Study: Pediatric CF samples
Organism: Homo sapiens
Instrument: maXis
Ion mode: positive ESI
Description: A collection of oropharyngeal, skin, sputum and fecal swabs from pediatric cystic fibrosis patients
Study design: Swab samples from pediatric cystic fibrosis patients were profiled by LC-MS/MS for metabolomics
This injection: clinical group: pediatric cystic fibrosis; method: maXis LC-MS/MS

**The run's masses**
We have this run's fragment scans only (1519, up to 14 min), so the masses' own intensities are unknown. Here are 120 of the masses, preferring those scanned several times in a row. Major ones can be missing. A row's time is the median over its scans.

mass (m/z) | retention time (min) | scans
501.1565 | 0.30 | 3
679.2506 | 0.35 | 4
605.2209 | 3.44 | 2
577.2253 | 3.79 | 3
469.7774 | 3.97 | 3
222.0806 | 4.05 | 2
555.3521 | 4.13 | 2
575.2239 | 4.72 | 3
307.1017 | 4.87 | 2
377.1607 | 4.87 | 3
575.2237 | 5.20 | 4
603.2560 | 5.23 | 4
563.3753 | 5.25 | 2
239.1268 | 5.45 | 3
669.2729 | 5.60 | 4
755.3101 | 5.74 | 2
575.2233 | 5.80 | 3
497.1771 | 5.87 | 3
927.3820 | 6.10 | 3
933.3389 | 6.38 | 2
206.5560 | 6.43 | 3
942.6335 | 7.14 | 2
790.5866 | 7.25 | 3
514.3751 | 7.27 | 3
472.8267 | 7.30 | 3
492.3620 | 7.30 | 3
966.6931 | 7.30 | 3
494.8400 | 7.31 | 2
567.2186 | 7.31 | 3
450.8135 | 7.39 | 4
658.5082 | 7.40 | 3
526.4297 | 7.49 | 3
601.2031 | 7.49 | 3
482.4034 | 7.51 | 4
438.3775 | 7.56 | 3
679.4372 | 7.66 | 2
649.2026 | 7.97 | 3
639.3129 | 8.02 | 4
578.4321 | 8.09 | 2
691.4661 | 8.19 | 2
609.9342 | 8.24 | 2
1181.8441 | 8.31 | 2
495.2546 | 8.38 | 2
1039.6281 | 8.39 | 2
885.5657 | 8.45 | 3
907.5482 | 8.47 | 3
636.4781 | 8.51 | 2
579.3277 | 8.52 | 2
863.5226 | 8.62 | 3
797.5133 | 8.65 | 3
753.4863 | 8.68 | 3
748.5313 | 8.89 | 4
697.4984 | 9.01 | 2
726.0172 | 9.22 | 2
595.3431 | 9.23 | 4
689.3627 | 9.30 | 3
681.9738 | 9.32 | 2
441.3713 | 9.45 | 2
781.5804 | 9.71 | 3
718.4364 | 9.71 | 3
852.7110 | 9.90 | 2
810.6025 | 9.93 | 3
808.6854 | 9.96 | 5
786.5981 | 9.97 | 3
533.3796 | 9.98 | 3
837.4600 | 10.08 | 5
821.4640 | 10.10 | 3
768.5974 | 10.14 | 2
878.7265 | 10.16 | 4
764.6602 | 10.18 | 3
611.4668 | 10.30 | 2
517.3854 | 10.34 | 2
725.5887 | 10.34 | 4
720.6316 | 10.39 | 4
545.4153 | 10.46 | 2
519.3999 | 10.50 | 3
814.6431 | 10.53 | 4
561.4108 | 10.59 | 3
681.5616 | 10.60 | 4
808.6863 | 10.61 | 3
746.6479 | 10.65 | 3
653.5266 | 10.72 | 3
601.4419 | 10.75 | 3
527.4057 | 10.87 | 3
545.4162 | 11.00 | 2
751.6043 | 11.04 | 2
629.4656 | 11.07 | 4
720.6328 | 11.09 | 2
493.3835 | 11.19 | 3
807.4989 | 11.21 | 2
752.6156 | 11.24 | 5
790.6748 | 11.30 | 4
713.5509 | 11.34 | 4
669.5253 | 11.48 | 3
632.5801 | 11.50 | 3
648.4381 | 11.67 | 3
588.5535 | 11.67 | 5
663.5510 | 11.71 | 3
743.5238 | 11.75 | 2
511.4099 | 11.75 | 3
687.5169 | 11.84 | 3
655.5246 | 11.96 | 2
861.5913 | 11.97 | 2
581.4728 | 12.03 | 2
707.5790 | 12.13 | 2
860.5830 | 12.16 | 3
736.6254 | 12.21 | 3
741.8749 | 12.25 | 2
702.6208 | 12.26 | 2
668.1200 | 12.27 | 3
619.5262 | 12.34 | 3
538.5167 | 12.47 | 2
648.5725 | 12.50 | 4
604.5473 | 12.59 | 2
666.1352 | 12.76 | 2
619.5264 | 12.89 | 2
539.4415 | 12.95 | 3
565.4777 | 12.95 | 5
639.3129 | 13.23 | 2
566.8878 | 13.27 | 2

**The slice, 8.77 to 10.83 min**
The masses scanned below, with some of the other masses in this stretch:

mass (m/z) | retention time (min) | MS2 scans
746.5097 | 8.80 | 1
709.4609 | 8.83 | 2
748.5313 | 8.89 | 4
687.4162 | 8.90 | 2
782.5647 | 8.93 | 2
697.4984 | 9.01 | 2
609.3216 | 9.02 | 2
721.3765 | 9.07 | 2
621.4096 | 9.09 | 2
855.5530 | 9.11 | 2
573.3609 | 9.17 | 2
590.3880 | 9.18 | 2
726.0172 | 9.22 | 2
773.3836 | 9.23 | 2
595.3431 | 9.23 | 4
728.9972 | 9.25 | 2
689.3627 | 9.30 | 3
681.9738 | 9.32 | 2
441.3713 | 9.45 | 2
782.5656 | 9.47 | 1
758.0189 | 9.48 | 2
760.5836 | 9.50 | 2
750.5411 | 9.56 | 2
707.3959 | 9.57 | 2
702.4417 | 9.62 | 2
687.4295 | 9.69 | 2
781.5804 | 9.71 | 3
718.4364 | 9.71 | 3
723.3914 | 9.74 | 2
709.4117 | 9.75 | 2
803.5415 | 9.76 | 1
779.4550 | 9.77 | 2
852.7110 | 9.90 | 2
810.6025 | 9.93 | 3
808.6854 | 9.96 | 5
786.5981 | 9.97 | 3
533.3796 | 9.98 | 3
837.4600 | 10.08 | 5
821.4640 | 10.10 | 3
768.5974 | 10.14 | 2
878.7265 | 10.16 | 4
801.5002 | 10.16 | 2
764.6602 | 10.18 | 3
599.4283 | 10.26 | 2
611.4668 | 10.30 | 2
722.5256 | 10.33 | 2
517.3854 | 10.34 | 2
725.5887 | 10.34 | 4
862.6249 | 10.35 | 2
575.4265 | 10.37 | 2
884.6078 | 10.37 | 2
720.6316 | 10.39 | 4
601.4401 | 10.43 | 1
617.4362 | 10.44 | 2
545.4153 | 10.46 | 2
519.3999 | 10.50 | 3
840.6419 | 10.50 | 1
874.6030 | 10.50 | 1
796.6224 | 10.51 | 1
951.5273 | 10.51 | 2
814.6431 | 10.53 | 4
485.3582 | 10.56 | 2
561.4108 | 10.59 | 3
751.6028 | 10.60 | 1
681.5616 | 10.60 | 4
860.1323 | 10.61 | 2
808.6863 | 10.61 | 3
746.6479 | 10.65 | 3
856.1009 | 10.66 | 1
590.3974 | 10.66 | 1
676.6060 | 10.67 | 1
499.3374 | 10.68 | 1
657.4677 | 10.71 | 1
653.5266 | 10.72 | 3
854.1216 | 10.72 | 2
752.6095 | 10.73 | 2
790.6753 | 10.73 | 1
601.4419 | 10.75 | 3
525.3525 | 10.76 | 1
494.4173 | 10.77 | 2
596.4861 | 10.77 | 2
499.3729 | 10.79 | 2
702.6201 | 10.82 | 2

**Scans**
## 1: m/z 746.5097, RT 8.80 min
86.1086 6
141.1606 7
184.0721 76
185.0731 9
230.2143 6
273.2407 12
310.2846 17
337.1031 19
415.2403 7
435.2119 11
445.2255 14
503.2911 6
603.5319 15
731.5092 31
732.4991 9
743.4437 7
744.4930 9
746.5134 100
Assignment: Ion formula probably C43H73NO7P+. Likely class: Glycerophospholipids.
Annotated peaks: 184.0721: C5H15NO4P+ | 273.2407: C16H33O3+ | 415.2403: C25H36O3P+ | 503.2911: C29H44O5P+ | 603.5319: C39H71O4+ | 746.5134: C43H73NO7P+ precursor

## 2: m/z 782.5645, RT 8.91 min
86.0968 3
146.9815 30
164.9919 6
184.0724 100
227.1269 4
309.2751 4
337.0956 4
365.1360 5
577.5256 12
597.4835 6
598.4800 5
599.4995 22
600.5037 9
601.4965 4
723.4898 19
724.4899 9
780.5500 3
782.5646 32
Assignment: Ion formula C42H82NNaO8P+; adduct and structure open. Likely class: Glycerophospholipids.
Annotated peaks: 146.9815: C2H5NaO4P+ | 164.9919: C2H7NaO5P+ | 309.2751: C18H38NaO2+ | 723.4898: C39H73NaO8P+ (C3H9N lost) | 724.4899: C38H72NNaO8P+ (C4H10 lost) | 782.5646: C42H82NNaO8P+ precursor

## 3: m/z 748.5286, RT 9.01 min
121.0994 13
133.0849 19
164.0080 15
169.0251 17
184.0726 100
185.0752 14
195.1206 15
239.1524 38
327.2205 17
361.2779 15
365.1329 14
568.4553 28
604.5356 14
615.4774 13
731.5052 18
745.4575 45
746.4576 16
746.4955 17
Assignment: The ion is best explained as C43H75NO7P+.
Annotated peaks: 169.0251: C4H10O5P+ | 184.0726: C5H15NO4P+ | 615.4774: C42H63O3+

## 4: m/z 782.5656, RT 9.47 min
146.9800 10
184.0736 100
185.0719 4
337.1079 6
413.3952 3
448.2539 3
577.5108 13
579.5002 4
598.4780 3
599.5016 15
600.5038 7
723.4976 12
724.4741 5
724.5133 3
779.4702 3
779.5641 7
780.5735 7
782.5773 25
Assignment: Ion formula C42H82NNaO8P+; adduct and structure open. Likely class: Glycerophospholipids. Another ion of the same compound would help confirm this.

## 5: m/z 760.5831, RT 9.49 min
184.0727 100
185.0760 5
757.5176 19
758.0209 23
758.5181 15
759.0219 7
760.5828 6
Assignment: [M+H]+ of PC 34:1, C42H82NO8P (rule-based lipid annotation).
Annotated peaks: 184.0727: C5H15NO4P+ | 760.5828: C42H83NO8P+ precursor

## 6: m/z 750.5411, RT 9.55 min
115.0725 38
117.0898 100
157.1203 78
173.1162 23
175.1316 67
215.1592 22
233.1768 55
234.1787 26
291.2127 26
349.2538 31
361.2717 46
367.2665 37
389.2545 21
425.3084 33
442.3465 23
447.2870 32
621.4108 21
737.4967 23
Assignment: Ion formula probably C43H77NO7P+.

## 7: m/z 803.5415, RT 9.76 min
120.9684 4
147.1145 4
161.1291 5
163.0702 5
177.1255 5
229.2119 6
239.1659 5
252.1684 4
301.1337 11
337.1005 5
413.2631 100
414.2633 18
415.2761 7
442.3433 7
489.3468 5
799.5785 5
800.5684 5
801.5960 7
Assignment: Ion formula C48H76NaO8+; adduct and structure open. Likely class: Steroids and steroid derivatives.
Annotated peaks: 413.2631: C24H38NaO4+

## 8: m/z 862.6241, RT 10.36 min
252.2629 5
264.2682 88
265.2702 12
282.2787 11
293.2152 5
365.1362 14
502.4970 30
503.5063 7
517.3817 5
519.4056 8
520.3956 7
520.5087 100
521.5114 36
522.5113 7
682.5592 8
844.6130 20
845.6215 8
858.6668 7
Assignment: Tentatively the lipid Hex2Cer 34:1;O2 (C46H87NO13, [M+H]+).
Annotated peaks: 264.2682: C18H34N+ | 282.2787: C18H36NO+ | 365.1362: C22H21O5+ | 502.4970: C34H64NO+ | 520.5087: C34H66NO2+ | 682.5592: C40H76NO7+ | 844.6130: C46H86NO12+ (H2O lost)

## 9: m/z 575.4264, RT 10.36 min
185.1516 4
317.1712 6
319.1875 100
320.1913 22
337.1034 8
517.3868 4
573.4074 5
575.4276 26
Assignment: Ion formula probably C33H60NaO6+.
Annotated peaks: 317.1712: C17H26NaO4+ | 319.1875: C17H28NaO4+ | 575.4276: C33H60NaO6+ precursor

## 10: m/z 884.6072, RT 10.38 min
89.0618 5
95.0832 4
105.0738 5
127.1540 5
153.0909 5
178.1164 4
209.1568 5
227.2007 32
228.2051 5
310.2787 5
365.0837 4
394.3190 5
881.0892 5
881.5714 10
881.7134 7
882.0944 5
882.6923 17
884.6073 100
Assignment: Elutes with scan 8, and together they fit one molecule, C46H87NO13, as [M+H]+ there and [M+Na]+ here. So this ion is probably C46H87NNaO13+.

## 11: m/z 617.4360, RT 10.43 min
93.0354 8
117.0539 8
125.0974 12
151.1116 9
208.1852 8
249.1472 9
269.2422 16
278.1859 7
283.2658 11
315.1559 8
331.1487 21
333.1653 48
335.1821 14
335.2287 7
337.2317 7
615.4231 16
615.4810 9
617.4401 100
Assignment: By mass alone: 151.1116 C10H15O+, 117.0539 C5H9O3+. Formula: undetermined. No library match.

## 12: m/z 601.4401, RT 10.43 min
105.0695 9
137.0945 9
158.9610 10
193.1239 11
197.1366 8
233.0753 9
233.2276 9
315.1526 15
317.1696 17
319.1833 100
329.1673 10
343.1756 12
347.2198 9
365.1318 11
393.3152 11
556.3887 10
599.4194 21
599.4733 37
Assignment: By mass alone: 105.0695 C8H9+. Formula: undetermined. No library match.

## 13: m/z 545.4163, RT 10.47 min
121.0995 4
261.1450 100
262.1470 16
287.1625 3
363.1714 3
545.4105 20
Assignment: Ion formula probably C32H58NaO5+.
Annotated peaks: 261.1450: C14H22NaO3+ | 545.4105: C32H58NaO5+ precursor

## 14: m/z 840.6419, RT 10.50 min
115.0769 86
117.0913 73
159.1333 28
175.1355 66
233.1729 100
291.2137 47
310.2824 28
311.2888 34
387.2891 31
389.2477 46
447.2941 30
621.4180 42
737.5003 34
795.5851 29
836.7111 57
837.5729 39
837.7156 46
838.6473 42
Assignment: Losses from the precursor: C2H7N to 795.5851. By mass alone: 117.0913 C6H13O2+. Formula: undetermined. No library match.

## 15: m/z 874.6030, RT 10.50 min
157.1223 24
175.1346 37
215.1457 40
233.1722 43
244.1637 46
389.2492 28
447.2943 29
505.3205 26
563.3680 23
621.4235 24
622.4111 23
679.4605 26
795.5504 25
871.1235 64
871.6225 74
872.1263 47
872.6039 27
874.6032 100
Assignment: By mass alone: 157.1223 C9H17O2+. Formula: undetermined. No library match.

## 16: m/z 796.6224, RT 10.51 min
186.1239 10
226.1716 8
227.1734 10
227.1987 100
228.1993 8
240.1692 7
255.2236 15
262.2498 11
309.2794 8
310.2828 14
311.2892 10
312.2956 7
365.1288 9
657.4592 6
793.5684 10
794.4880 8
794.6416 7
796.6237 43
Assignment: Formula: undetermined. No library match.

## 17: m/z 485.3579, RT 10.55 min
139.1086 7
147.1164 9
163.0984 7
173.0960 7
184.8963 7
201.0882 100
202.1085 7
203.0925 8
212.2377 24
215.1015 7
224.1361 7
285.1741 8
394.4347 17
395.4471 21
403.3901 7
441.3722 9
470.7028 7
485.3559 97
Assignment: Ion C29H50NaO4+, likely [M+Na]+ of C29H50O4; structure open. Another ion of the same compound would help confirm this.
Annotated peaks: 139.1086: C7H16NaO+ | 147.1164: C11H15+ | 173.0960: C12H13O+ | 201.0882: C11H14NaO2+ | 485.3559: C29H50NaO4+ precursor

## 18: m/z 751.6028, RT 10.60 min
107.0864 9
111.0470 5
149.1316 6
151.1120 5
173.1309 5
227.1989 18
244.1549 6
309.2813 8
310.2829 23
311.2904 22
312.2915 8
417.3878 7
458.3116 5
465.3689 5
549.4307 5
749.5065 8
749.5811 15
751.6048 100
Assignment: By mass alone: 151.1120 C10H15O+, 149.1316 C11H17+. Formula: undetermined. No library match.

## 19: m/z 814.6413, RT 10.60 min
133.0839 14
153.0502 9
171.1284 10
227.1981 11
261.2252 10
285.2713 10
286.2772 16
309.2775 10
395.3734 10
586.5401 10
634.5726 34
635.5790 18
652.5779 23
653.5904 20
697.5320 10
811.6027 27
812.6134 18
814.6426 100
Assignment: Ion formula probably C46H88NO10+. This scan alone may not settle the call.

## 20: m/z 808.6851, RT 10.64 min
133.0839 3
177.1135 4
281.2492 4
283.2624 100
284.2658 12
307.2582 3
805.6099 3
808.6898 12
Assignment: Tentatively CCCCCCCCCCCCCCCC(=O)OCCOCCOCCOCCOCCOCCOCCOCCOCCCCCCCCCCCCC or a related isomer (C45H90O10, [M+NH4]+). This scan alone may not settle the call.
Annotated peaks: 283.2624: C18H35O2+ | 808.6898: C45H94NO10+ precursor

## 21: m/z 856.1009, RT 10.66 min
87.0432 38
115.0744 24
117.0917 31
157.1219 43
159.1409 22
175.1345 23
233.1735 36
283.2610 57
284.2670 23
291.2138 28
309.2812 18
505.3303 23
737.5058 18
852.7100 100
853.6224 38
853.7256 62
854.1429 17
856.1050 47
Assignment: By mass alone: 157.1219 C9H17O2+, 87.0432 C4H7O2+. Formula: undetermined. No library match.

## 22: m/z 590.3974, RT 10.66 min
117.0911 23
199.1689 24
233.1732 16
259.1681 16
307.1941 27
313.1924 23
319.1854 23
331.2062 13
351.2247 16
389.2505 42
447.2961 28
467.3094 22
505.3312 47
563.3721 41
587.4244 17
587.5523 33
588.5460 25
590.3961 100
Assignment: By mass alone: 117.0911 C6H13O2+. Formula: undetermined. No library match.

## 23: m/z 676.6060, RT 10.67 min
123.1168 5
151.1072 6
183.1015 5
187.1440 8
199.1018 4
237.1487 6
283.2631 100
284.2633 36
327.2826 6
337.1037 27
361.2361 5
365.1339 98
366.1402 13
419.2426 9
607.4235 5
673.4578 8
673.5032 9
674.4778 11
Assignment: Tentatively CCCCCCCCCCCCCCCC(=O)OCCOCCOCCOCCOCCOCCCCCCCCCCCCC or a related isomer (C39H78O7, [M+NH4]+).

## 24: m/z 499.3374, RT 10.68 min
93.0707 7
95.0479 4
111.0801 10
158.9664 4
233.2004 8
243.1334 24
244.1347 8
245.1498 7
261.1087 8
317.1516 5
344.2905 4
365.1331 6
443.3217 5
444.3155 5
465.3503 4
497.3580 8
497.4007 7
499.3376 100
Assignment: Ion formula probably C29H48NaO5+. Another ion of the same compound would help confirm this.

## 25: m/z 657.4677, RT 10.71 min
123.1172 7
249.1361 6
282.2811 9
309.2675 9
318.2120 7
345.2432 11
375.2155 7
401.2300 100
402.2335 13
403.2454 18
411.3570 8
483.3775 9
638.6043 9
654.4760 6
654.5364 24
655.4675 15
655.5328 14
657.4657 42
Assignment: Ion formula probably C38H66NaO7+.
Annotated peaks: 123.1172: C9H15+ | 345.2432: C22H33O3+ | 375.2155: C22H31O5+ | 401.2300: C22H34NaO5+ | 411.3570: C27H48NaO+ | 483.3775: C30H52NaO3+ | 657.4657: C38H66NaO7+ precursor

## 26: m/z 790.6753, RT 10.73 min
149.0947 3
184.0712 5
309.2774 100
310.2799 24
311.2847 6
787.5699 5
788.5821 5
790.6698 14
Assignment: Ion C45H92NO9+, likely [M+NH4]+ of C45H88O9; structure open.
Annotated peaks: 309.2774: C20H37O2+ | 790.6698: C45H92NO9+ precursor
Chance of each structure for C45H88O9 [M+NH4]+: CCCCCCCCC=CCCCCCCCC(=O)OCCOCCOCCOCCOCCOCCOCCOCCCCCCCCCCCCC (in silico): 20% | other: 80%

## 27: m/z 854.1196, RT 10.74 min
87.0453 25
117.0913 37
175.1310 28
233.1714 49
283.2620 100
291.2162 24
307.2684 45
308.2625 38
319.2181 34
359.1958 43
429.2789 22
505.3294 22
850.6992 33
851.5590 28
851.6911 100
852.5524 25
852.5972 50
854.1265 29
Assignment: Ion formula probably C24H39N7O19P3S+.

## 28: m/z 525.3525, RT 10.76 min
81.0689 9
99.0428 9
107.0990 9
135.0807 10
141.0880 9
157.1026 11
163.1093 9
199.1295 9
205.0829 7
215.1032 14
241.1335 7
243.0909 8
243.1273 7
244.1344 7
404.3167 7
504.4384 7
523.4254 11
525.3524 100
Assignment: Ion formula probably C31H50NaO5+. This scan alone may not settle the call.

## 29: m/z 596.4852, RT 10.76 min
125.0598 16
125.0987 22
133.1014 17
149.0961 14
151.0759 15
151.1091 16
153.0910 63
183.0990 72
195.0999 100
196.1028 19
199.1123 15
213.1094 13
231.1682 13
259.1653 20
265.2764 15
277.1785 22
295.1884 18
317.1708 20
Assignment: Ion formula C35H66NO6+; adduct and structure open. This scan alone may not settle the call.

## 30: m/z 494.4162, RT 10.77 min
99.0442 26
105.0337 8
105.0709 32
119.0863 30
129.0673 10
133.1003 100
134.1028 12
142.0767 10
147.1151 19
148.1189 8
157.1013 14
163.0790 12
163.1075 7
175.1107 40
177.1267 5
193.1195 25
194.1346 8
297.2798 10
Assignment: Ion formula probably C30H56NO4+. This scan alone may not settle the call.
Annotated peaks: 99.0442: C5H7O2+ | 105.0337: C7H5O+ | 133.1003: C10H13+ | 157.1013: C12H13+ | 175.1107: C12H15O+ | 177.1267: C12H17O+
Chance of each structure for C30H52O4 [M+NH4]+: MOGROL, CC(CCC(O)C(C)(C)O)C1CCC2(C)C3CC=C4C(CCC(O)C4(C)C)C3(C)C(O)CC12C: 12% | other: 88%

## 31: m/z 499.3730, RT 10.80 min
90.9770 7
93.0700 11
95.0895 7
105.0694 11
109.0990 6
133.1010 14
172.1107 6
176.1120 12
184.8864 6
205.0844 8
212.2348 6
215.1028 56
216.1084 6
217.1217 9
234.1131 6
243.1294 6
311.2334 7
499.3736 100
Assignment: Ion formula probably C30H52NaO4+. This scan alone may not settle the call.
Annotated peaks: 93.0700: C7H9+ | 105.0694: C8H9+ | 133.1010: C10H13+ | 205.0844: C12H13O3+ | 215.1028: C12H16NaO2+ | 217.1217: C14H17O2+ | 311.2334: C20H32NaO+ | 499.3736: C30H52NaO4+ precursor
Chance of each structure for C30H52O4 [M+Na]+: Panaxatriol, CC1(C)CCCC(C)(C2CCC3(C)C2C(O)CC2C4(C)CCC(O)C(C)(C)C4C(O)CC23C)O1: 18% | CC(C)(O)C1CCC(C)(C2CCC3(C)C2C(O)CC2C4(C)CCC(O)C(C)(C)C4CCC23C)O1: 4% | other: 78%

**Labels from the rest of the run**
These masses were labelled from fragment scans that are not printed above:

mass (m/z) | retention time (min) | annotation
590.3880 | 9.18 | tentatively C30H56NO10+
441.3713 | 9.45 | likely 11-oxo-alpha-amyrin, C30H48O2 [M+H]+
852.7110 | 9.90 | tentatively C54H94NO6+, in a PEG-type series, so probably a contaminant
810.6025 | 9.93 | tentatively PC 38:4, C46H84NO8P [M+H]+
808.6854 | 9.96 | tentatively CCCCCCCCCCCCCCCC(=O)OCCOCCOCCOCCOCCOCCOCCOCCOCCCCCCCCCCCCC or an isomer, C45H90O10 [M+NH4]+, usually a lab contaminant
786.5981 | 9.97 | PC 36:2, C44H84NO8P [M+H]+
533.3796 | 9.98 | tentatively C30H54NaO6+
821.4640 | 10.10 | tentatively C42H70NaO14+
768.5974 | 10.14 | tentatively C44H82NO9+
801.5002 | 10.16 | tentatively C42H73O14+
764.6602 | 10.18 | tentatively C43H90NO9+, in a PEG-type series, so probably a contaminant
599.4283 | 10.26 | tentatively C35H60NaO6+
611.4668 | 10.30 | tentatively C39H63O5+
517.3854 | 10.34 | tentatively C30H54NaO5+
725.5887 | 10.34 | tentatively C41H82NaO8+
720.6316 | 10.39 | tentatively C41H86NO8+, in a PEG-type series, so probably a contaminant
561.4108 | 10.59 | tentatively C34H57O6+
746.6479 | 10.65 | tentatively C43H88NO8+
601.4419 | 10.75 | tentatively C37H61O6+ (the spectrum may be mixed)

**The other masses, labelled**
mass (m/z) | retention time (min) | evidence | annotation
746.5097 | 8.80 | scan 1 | tentatively C43H73NO7P+
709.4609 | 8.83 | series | probably an ethoxylated polymer, in a series 44.026 Da apart in neutral mass
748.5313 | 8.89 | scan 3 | C43H75NO7P+
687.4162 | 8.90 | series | probably an ethoxylated polymer, in a series 44.026 Da apart in neutral mass
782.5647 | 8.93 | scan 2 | C42H82NNaO8P+
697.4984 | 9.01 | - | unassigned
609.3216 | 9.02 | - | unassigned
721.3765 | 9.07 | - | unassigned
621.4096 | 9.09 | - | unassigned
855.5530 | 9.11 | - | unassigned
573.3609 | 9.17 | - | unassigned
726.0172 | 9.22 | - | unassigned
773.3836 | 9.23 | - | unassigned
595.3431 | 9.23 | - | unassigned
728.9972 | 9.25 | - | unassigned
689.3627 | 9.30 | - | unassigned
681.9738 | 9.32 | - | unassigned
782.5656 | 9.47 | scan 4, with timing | probably [M+Na]+ of the molecule that gives 760.5836 (PC 34:1)
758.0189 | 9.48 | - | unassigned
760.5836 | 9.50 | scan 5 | PC 34:1, C42H82NO8P [M+H]+
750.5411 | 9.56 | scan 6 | tentatively C43H77NO7P+
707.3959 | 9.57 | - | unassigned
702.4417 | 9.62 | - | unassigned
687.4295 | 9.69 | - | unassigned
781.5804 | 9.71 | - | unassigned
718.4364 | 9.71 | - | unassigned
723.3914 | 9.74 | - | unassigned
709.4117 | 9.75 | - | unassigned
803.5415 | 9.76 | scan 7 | C48H76NaO8+
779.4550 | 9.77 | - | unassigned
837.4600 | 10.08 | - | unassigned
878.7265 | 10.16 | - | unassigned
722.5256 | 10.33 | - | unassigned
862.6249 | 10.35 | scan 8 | tentatively Hex2Cer 34:1;O2, C46H87NO13 [M+H]+
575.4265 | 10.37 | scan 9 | tentatively C33H60NaO6+
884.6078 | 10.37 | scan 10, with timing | probably [M+Na]+ of the molecule that gives 862.6249 (tentatively Hex2Cer 34:1;O2)
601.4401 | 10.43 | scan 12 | unassigned
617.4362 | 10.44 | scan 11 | unassigned
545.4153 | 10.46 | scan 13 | tentatively C32H58NaO5+
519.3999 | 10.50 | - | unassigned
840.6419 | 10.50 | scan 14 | unassigned
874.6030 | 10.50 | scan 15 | unassigned
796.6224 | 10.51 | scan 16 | unassigned
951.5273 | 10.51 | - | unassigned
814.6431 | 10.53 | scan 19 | tentatively C46H88NO10+
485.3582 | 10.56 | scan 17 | probably C29H50O4 [M+Na]+
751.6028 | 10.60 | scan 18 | unassigned
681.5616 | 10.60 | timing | probably [M+Na]+ of the molecule that gives 676.6060 (C39H78O7), usually a lab contaminant
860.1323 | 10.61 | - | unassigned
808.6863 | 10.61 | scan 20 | tentatively CCCCCCCCCCCCCCCC(=O)OCCOCCOCCOCCOCCOCCOCCOCCOCCCCCCCCCCCCC or an isomer, C45H90O10 [M+NH4]+, usually a lab contaminant
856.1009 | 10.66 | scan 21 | unassigned
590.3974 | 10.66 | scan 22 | unassigned
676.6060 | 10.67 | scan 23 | tentatively CCCCCCCCCCCCCCCC(=O)OCCOCCOCCOCCOCCOCCCCCCCCCCCCC or an isomer, C39H78O7 [M+NH4]+, usually a lab contaminant
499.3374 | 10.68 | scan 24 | tentatively C29H48NaO5+
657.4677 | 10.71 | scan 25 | tentatively C38H66NaO7+
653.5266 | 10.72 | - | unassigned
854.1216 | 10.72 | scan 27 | tentatively C24H39N7O19P3S+
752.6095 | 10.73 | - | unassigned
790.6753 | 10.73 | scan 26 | probably C45H88O9 [M+NH4]+
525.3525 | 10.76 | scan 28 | tentatively C31H50NaO5+
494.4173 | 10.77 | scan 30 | tentatively C30H56NO4+
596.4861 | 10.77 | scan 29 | probably C35H66NO6+
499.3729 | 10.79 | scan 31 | tentatively C30H52NaO4+
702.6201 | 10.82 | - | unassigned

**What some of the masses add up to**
- At 9.50 min, 2 masses probably come from one molecule, PC 34:1 (C42H82NO8P): 760.5836 [M+H]+ and 782.5656 [M+Na]+.
- At 10.35 min, 2 masses probably come from one molecule, tentatively Hex2Cer 34:1;O2 (C46H87NO13): 862.6249 [M+H]+ and 884.6078 [M+Na]+.
- At 10.67 min, 2 masses probably come from one molecule, tentatively CCCCCCCCCCCCCCCC(=O)OCCOCCOCCOCCOCCOCCCCCCCCCCCCC or an isomer (C39H78O7), usually a lab contaminant: 676.6060 [M+NH4]+ and 681.5616 [M+Na]+.